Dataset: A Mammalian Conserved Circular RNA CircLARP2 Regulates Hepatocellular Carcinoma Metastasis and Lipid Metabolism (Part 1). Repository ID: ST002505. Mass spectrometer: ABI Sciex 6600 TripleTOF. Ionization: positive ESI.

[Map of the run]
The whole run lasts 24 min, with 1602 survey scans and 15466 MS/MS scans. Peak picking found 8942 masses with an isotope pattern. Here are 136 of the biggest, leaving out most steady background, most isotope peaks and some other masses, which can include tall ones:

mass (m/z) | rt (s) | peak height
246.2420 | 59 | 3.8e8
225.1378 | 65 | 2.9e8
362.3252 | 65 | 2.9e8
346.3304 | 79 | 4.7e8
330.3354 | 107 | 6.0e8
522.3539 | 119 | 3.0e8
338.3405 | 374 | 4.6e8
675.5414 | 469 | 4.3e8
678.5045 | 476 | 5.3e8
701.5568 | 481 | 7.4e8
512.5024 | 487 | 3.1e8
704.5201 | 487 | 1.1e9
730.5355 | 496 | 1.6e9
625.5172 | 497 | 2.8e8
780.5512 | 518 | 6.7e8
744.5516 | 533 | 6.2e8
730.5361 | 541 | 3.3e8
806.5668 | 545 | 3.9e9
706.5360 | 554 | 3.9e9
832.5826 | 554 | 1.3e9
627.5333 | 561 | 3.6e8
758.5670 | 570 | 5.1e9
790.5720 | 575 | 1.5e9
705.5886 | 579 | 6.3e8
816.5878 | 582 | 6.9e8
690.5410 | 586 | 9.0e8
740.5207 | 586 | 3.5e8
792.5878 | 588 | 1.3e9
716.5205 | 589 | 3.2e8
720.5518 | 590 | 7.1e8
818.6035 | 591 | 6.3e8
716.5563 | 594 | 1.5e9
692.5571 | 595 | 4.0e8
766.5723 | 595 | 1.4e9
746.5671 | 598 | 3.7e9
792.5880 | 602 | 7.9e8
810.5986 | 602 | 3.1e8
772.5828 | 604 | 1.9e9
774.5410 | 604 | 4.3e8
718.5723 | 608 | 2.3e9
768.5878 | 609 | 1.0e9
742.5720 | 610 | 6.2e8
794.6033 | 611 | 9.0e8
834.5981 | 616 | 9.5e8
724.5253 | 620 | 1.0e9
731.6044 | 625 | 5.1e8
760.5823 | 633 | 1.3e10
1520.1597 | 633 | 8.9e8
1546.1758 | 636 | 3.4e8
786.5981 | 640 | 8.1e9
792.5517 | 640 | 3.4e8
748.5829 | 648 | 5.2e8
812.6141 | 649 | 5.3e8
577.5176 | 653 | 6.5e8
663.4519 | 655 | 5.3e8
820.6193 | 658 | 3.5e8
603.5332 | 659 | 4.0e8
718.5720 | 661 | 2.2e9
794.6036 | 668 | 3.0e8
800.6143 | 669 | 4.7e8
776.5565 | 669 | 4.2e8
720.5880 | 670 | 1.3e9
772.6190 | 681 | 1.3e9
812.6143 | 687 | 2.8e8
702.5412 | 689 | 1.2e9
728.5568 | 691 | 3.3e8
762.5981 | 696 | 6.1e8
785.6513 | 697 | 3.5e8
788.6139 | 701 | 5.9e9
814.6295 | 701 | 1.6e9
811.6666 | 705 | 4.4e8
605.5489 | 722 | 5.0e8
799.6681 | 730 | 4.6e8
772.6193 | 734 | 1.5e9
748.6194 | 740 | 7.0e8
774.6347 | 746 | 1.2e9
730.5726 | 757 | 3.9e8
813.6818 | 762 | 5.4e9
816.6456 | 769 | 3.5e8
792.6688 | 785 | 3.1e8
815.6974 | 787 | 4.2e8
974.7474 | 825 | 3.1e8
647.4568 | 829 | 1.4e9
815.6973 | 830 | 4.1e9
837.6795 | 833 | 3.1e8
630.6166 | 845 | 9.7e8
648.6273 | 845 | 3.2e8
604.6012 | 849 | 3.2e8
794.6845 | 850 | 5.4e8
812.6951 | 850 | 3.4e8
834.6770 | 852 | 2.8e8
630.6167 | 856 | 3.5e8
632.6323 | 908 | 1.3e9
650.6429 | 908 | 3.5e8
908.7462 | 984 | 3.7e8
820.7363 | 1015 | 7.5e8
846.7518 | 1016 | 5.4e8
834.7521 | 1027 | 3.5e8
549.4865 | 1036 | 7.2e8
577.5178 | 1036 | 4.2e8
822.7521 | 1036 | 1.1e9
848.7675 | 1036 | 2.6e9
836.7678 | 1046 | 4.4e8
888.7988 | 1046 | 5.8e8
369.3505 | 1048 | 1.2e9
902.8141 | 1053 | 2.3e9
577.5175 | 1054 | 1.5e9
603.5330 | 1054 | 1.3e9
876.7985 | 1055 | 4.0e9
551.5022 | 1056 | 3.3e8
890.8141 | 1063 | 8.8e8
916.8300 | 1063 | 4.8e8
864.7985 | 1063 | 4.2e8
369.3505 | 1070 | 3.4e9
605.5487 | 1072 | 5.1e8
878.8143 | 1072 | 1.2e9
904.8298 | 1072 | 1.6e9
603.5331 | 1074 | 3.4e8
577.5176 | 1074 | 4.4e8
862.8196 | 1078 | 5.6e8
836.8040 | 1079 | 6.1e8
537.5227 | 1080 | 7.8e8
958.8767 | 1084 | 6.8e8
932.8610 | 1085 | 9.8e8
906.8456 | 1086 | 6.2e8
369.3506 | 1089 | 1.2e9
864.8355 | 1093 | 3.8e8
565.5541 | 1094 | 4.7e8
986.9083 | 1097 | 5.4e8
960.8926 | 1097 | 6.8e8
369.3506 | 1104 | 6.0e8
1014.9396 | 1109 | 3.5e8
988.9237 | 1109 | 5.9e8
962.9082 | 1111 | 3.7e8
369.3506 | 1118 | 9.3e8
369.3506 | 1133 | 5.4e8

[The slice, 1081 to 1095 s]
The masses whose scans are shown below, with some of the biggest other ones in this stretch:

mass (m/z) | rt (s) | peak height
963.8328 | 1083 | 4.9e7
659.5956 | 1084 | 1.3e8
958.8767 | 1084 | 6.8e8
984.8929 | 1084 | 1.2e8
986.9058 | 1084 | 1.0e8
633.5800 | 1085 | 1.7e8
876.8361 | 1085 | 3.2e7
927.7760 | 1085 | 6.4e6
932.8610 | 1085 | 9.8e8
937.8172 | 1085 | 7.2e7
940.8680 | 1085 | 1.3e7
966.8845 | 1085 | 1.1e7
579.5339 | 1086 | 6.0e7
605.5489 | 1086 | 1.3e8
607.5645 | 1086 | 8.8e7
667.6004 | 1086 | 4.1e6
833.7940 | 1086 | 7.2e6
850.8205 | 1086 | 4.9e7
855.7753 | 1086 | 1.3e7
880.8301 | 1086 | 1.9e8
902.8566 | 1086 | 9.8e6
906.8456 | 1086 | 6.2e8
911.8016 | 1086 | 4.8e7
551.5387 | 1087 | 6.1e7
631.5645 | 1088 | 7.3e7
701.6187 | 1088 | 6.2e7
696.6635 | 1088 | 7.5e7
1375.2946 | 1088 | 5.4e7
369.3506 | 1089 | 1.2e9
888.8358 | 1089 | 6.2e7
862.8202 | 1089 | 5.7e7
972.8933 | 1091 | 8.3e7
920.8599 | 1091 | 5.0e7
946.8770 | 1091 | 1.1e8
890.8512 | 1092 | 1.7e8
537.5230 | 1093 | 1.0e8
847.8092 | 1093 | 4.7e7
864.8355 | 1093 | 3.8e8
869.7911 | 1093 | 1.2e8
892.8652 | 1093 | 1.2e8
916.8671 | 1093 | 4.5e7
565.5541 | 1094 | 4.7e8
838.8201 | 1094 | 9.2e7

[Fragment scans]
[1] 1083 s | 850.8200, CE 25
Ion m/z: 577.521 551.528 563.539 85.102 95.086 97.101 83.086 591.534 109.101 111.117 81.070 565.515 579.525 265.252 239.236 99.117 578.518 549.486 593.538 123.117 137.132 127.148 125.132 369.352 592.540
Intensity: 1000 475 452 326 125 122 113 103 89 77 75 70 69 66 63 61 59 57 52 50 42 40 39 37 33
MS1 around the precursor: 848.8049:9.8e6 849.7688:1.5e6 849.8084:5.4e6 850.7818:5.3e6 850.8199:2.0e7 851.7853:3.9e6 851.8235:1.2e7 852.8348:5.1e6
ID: Composition C54H108NO5+; not identified further. Likely class: Glycerolipids. This scan alone may not settle the call.
Peak assignments:
563.539 = C37H71O3+
265.252 = C18H33O+
239.236 = C16H31O+
137.132 = C10H17+
127.148 = C9H19+
123.117 = C9H15+
111.117 = C8H15+
109.101 = C8H13+
99.117 = C7H15+
97.101 = C7H13+
95.086 = C7H11+
85.102 = C6H13+
83.086 = C6H11+
81.070 = C6H9+

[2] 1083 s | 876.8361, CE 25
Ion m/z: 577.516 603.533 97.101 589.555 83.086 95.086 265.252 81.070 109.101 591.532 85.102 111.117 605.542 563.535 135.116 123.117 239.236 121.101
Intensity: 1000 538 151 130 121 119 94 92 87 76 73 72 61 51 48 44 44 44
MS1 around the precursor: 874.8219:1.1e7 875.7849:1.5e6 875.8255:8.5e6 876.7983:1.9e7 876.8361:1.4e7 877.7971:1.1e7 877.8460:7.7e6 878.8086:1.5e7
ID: Best ion formula, uncertain: C56H110NO5+. Another ion of the same compound would help confirm this. The spectrum may be mixed.

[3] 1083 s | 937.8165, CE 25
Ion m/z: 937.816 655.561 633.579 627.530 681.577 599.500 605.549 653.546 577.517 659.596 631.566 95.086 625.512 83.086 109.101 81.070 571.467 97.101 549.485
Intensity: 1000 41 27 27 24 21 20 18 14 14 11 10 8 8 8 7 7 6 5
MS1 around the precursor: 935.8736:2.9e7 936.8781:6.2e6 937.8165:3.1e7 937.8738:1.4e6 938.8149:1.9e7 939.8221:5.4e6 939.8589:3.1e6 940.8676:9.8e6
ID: Best ion formula, uncertain: C59H110NaO6+.
Peak assignments:
937.816 = C59H110NaO6+ (precursor)
653.546 = C41H74NaO4+
633.579 = C39H78NaO4+
631.566 = C41H75O4+
599.500 = C37H68NaO4+
577.517 = C35H70NaO4+
549.485 = C33H66NaO4+
109.101 = C8H13+
97.101 = C7H13+
95.086 = C7H11+
83.086 = C6H11+
81.070 = C6H9+

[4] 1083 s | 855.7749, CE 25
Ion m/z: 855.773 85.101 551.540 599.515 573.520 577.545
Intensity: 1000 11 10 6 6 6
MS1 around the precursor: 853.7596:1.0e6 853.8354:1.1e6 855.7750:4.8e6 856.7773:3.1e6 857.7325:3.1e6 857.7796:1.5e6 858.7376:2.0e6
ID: Comes out with scan 1, and together they fit one molecule, C54H104O5, as [M+NH4]+ there and [M+Na]+ here. That would make the ion C54H104NaO5+.
Peak assignments:
855.773 = C54H104NaO5+ (precursor)
551.540 = C36H71O3+
85.101 = C6H13+

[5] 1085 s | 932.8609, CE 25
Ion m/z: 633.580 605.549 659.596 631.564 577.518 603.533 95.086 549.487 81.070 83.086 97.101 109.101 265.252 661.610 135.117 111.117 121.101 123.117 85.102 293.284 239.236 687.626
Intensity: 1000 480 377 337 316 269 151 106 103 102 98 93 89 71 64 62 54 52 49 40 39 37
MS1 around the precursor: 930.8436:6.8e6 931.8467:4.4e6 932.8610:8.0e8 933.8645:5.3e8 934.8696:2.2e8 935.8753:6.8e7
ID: triacylglycerol; TG 56:2; C59H110O6; [M+NH4]+. Only the total of carbons and double bonds is known.
Peak assignments:
659.596 = C43H79O4+
633.580 = C41H77O4+
631.564 = C41H75O4+
605.549 = C39H73O4+
603.533 = C39H71O4+
577.518 = C37H69O4+
549.487 = C35H65O4+
265.252 = C18H33O+
135.117 = C10H15+
123.117 = C9H15+
121.101 = C9H13+
111.117 = C8H15+
109.101 = C8H13+
97.101 = C7H13+
95.086 = C7H11+
85.102 = C6H13+
83.086 = C6H11+
81.070 = C6H9+

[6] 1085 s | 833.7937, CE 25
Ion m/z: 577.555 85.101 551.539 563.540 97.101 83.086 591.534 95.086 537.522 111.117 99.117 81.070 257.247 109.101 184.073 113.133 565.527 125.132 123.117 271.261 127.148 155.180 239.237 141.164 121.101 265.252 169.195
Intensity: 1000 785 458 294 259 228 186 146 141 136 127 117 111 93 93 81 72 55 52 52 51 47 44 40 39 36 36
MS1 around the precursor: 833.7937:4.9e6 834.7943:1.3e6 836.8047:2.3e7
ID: Comes out with scan 1, and together they fit one molecule, C54H104O5, as [M+NH4]+ there and [M+H]+ here. So this ion is probably C54H105O5+.
Peak assignments:
591.534 = C38H71O4+
577.555 = C38H73O3+
563.540 = C37H71O3+
551.539 = C36H71O3+
257.247 = C16H33O2+
239.237 = C16H31O+
155.180 = C11H23+
141.164 = C10H21+
127.148 = C9H19+
125.132 = C9H17+
123.117 = C9H15+
113.133 = C8H17+
111.117 = C8H15+
109.101 = C8H13+
99.117 = C7H15+
97.101 = C7H13+
95.086 = C7H11+
85.101 = C6H13+
83.086 = C6H11+
81.070 = C6H9+

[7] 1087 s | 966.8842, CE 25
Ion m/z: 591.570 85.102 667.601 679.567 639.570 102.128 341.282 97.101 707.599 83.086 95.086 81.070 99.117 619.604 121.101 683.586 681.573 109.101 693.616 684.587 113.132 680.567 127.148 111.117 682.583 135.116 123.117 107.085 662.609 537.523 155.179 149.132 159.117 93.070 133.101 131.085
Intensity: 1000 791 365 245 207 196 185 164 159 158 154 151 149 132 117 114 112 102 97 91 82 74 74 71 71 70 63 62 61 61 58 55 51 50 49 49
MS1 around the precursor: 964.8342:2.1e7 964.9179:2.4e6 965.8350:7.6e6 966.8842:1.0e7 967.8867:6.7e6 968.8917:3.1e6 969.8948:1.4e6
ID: Low-mass fragments fit 159.117 C12H15+, 155.179 C11H23+, 149.132 C11H17+, 135.116 C10H15+, 127.148 C9H19+, 123.117 C9H15+, 121.101 C9H13+, 113.132 C8H17+, 111.117 C8H15+, 109.101 C8H13+, 107.085 C8H11+, 102.128 C6H16N+, 99.117 C7H15+, 97.101 C7H13+, 95.086 C7H11+, 93.070 C7H9+, 85.102 C6H13+, 83.086 C6H11+, 81.070 C6H9+. No confident formula. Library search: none.

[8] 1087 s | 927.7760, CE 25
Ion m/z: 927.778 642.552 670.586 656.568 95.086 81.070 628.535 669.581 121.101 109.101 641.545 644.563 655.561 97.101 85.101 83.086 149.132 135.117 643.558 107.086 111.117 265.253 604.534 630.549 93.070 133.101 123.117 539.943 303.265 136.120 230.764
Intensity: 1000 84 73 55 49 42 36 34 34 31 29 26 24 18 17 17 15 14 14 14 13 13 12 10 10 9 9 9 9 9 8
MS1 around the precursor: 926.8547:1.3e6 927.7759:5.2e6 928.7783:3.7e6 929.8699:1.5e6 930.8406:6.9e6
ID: Composition C57H108KO6+; not identified further. Another ion of the same compound would help confirm this.

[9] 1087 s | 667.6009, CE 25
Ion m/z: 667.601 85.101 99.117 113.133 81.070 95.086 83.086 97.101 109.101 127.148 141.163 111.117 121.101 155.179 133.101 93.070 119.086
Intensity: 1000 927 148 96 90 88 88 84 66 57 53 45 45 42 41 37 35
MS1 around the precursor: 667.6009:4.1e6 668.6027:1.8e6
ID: Precursor ion composition C45H79O3+; no structure assigned.
Peak assignments:
667.601 = C45H79O3+ (precursor)
155.179 = C11H23+
141.163 = C10H21+
133.101 = C10H13+
127.148 = C9H19+
121.101 = C9H13+
113.133 = C8H17+
111.117 = C8H15+
109.101 = C8H13+
99.117 = C7H15+
97.101 = C7H13+
95.086 = C7H11+
85.101 = C6H13+
83.086 = C6H11+
81.070 = C6H9+

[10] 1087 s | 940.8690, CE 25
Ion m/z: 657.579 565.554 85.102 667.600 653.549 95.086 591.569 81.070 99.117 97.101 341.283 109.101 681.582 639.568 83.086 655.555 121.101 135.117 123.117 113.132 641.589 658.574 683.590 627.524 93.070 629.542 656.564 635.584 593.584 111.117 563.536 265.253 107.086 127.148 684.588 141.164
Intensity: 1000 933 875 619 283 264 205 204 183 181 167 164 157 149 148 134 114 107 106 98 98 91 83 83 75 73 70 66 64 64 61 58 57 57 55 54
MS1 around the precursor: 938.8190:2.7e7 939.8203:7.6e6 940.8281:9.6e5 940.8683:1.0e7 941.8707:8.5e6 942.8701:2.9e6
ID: Composition C61H114NO5+; not identified further. This scan alone may not settle the call.
Peak assignments:
655.555 = C42H73NO4+•
565.554 = C37H73O3+
265.253 = C18H33O+
141.164 = C10H21+
135.117 = C10H15+
127.148 = C9H19+
123.117 = C9H15+
121.101 = C9H13+
113.132 = C8H17+
111.117 = C8H15+
109.101 = C8H13+
107.086 = C8H11+
99.117 = C7H15+
97.101 = C7H13+
95.086 = C7H11+
93.070 = C7H9+
85.102 = C6H13+
83.086 = C6H11+
81.070 = C6H9+

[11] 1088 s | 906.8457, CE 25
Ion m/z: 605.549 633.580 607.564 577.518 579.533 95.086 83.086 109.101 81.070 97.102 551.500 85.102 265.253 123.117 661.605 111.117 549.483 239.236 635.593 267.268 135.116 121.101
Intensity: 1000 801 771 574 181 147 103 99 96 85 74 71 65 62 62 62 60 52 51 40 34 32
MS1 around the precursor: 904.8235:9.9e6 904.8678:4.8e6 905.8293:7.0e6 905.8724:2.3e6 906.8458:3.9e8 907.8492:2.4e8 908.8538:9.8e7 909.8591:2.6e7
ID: Appears at about the same time as scan 8, and together they fit one molecule, C57H108O6, as [M+K]+ there and [M+NH4]+ here. Lipid: TG 54:1 (C57H108O6, [M+NH4]+).
Peak assignments:
633.580 = C41H77O4+
607.564 = C39H75O4+
605.549 = C39H73O4+
577.518 = C37H69O4+
267.268 = C18H35O+
265.253 = C18H33O+
123.117 = C9H15+
111.117 = C8H15+
109.101 = C8H13+
97.102 = C7H13+
95.086 = C7H11+
85.102 = C6H13+
83.086 = C6H11+
81.070 = C6H9+

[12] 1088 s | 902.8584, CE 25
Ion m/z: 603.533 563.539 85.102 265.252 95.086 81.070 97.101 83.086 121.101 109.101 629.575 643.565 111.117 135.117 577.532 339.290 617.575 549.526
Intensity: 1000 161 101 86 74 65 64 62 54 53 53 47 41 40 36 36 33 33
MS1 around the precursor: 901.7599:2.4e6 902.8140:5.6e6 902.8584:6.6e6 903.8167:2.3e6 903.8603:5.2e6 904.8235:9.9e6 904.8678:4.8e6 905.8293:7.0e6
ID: Low-mass fragments fit 121.101 C9H13+, 109.101 C8H13+, 97.101 C7H13+, 95.086 C7H11+, 85.102 C6H13+, 83.086 C6H11+, 81.070 C6H9+. No confident formula. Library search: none.

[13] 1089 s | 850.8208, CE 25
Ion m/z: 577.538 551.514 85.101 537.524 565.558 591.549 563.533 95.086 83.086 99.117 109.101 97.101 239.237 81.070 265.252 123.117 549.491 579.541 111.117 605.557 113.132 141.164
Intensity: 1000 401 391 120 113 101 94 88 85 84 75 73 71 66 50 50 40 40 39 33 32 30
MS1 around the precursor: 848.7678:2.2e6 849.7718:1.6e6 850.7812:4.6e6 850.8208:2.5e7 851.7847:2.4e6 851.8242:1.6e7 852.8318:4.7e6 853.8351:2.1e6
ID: Best ion formula, uncertain: C54H108NO5+.

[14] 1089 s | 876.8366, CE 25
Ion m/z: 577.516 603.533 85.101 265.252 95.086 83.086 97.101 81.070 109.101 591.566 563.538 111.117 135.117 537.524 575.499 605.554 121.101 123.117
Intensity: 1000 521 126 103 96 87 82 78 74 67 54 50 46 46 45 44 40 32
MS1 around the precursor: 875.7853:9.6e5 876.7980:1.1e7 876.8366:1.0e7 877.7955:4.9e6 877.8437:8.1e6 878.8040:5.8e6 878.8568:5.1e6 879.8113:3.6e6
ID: Low-mass fragments fit 109.101 C8H13+, 97.101 C7H13+, 95.086 C7H11+, 85.101 C6H13+, 83.086 C6H11+, 81.070 C6H9+. No confident formula. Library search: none. The spectrum may be mixed.

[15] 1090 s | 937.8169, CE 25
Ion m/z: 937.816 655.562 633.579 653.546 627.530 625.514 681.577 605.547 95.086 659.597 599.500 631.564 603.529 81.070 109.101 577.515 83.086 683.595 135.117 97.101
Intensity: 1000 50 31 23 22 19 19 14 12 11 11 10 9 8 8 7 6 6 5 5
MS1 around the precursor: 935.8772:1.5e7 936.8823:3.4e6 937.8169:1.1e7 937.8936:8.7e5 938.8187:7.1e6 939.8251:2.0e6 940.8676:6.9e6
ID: Comes out with scan 5, and together they fit one molecule, C59H110O6, as [M+NH4]+ there and [M+Na]+ here. That would make the ion C59H110NaO6+.
Peak assignments:
937.816 = C59H110NaO6+ (precursor)
683.595 = C43H80NaO4+
655.562 = C41H76NaO4+
633.579 = C39H78NaO4+
631.564 = C39H76NaO4+
605.547 = C37H74NaO4+
599.500 = C37H68NaO4+
135.117 = C10H15+
109.101 = C8H13+
97.101 = C7H13+
95.086 = C7H11+
83.086 = C6H11+
81.070 = C6H9+

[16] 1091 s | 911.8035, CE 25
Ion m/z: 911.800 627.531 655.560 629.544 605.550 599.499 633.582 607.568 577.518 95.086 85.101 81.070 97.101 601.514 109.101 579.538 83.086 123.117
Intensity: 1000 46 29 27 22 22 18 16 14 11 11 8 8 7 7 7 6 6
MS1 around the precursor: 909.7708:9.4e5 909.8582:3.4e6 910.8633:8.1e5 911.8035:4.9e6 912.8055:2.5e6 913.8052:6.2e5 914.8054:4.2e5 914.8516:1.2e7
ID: Elutes with scan 11, and together they fit one molecule, C57H108O6, as [M+NH4]+ there and [M+Na]+ here. The ion is then C57H108NaO6+.
Peak assignments:
911.800 = C57H108NaO6+ (precursor)
633.582 = C41H77O4+
627.531 = C39H72NaO4+
607.568 = C39H75O4+
599.499 = C37H68NaO4+
123.117 = C9H15+
109.101 = C8H13+
97.101 = C7H13+
95.086 = C7H11+
85.101 = C6H13+
83.086 = C6H11+
81.070 = C6H9+

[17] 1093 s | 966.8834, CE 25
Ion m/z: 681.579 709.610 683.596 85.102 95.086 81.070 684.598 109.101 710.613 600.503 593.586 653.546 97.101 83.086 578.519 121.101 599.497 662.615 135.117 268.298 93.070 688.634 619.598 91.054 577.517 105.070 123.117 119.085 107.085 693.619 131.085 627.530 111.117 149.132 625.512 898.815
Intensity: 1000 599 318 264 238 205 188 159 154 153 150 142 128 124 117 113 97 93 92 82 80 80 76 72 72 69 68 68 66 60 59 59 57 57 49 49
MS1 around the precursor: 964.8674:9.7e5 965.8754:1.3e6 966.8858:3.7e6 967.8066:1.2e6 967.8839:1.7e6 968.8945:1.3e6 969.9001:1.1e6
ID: Best ion formula, uncertain: C63H116NO5+. Another ion of the same compound would help confirm this.

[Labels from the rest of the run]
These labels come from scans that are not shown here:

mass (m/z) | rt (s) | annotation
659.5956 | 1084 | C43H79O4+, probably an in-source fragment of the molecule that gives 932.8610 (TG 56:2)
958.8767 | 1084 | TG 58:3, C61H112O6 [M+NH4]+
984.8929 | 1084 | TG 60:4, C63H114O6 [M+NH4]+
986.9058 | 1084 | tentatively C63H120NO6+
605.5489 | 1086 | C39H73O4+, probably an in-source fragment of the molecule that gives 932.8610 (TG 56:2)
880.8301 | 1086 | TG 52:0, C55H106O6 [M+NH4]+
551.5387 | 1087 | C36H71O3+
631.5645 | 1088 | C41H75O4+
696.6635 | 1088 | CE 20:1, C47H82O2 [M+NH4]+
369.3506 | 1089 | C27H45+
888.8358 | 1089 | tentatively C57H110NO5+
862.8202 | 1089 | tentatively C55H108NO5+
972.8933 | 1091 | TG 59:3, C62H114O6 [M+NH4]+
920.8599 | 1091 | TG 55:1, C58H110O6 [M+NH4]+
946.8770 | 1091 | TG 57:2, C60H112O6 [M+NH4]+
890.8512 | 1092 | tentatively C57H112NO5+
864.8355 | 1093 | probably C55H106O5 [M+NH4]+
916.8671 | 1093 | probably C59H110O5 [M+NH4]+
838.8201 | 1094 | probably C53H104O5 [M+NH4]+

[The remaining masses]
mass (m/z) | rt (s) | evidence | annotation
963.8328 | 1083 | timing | probably [M+Na]+ of the molecule that gives 958.8767 (TG 58:3)
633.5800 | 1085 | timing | probably an in-source fragment of the molecule that gives 932.8610 (TG 56:2)
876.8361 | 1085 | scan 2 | tentatively C56H110NO5+ (the spectrum may be mixed)
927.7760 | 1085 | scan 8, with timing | probably [M+K]+ of the molecule that gives 906.8456 (TG 54:1)
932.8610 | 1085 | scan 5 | TG 56:2, C59H110O6 [M+NH4]+
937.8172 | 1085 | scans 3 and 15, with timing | probably [M+Na]+ of the molecule that gives 932.8610 (TG 56:2)
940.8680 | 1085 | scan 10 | probably C61H114NO5+
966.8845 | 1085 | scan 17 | tentatively C63H116NO5+
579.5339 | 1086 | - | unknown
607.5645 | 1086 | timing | probably an in-source fragment of the molecule that gives 906.8456 (TG 54:1)
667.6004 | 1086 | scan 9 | C45H79O3+
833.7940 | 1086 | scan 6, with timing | probably [M+H]+ of the molecule that gives 850.8205 (C54H104O5)
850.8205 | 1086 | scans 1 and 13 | probably C54H108NO5+, which with 833.7940 and 855.7753 fits [M+NH4]+ of C54H104O5
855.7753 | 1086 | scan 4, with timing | probably [M+Na]+ of the molecule that gives 850.8205 (C54H104O5)
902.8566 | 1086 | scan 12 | unknown
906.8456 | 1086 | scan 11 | TG 54:1, C57H108O6 [M+NH4]+
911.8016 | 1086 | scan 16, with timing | probably [M+Na]+ of the molecule that gives 906.8456 (TG 54:1)
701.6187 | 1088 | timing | probably [M+Na]+ of the molecule that gives 696.6635 (CE 20:1)
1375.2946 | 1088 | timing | probably [2M+NH4]+ of the molecule that gives 696.6635 (CE 20:1)
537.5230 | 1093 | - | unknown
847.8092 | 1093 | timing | probably [M+H]+ of the molecule that gives 864.8355 (C55H106O5)
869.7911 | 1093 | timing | probably [M+Na]+ of the molecule that gives 864.8355 (C55H106O5)
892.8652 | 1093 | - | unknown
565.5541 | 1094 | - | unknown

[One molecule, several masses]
- At 1084 s, 2 masses probably come from one molecule, TG 58:3 (C61H112O6): 958.8767 [M+NH4]+ and 963.8328 [M+Na]+.
- At 1085 s, 5 masses probably come from one molecule, TG 56:2 (C59H110O6): 932.8610 [M+NH4]+, 937.8172 [M+Na]+, 605.5489 fragment, 633.5800 fragment and 659.5956 fragment.
- At 1086 s, 4 masses probably come from one molecule, TG 54:1 (C57H108O6): 906.8456 [M+NH4]+, 911.8016 [M+Na]+, 927.7760 [M+K]+ and 607.5645 fragment.
- At 1086 s, 3 masses probably come from one molecule, C54H104O5: 850.8205 [M+NH4]+, 833.7940 [M+H]+ and 855.7753 [M+Na]+.
- At 1088 s, 3 masses probably come from one molecule, CE 20:1 (C47H82O2): 696.6635 [M+NH4]+, 701.6187 [M+Na]+ and 1375.2946 [2M+NH4]+.
- At 1093 s, 3 masses probably come from one molecule, C55H106O5: 864.8355 [M+NH4]+, 847.8092 [M+H]+ and 869.7911 [M+Na]+.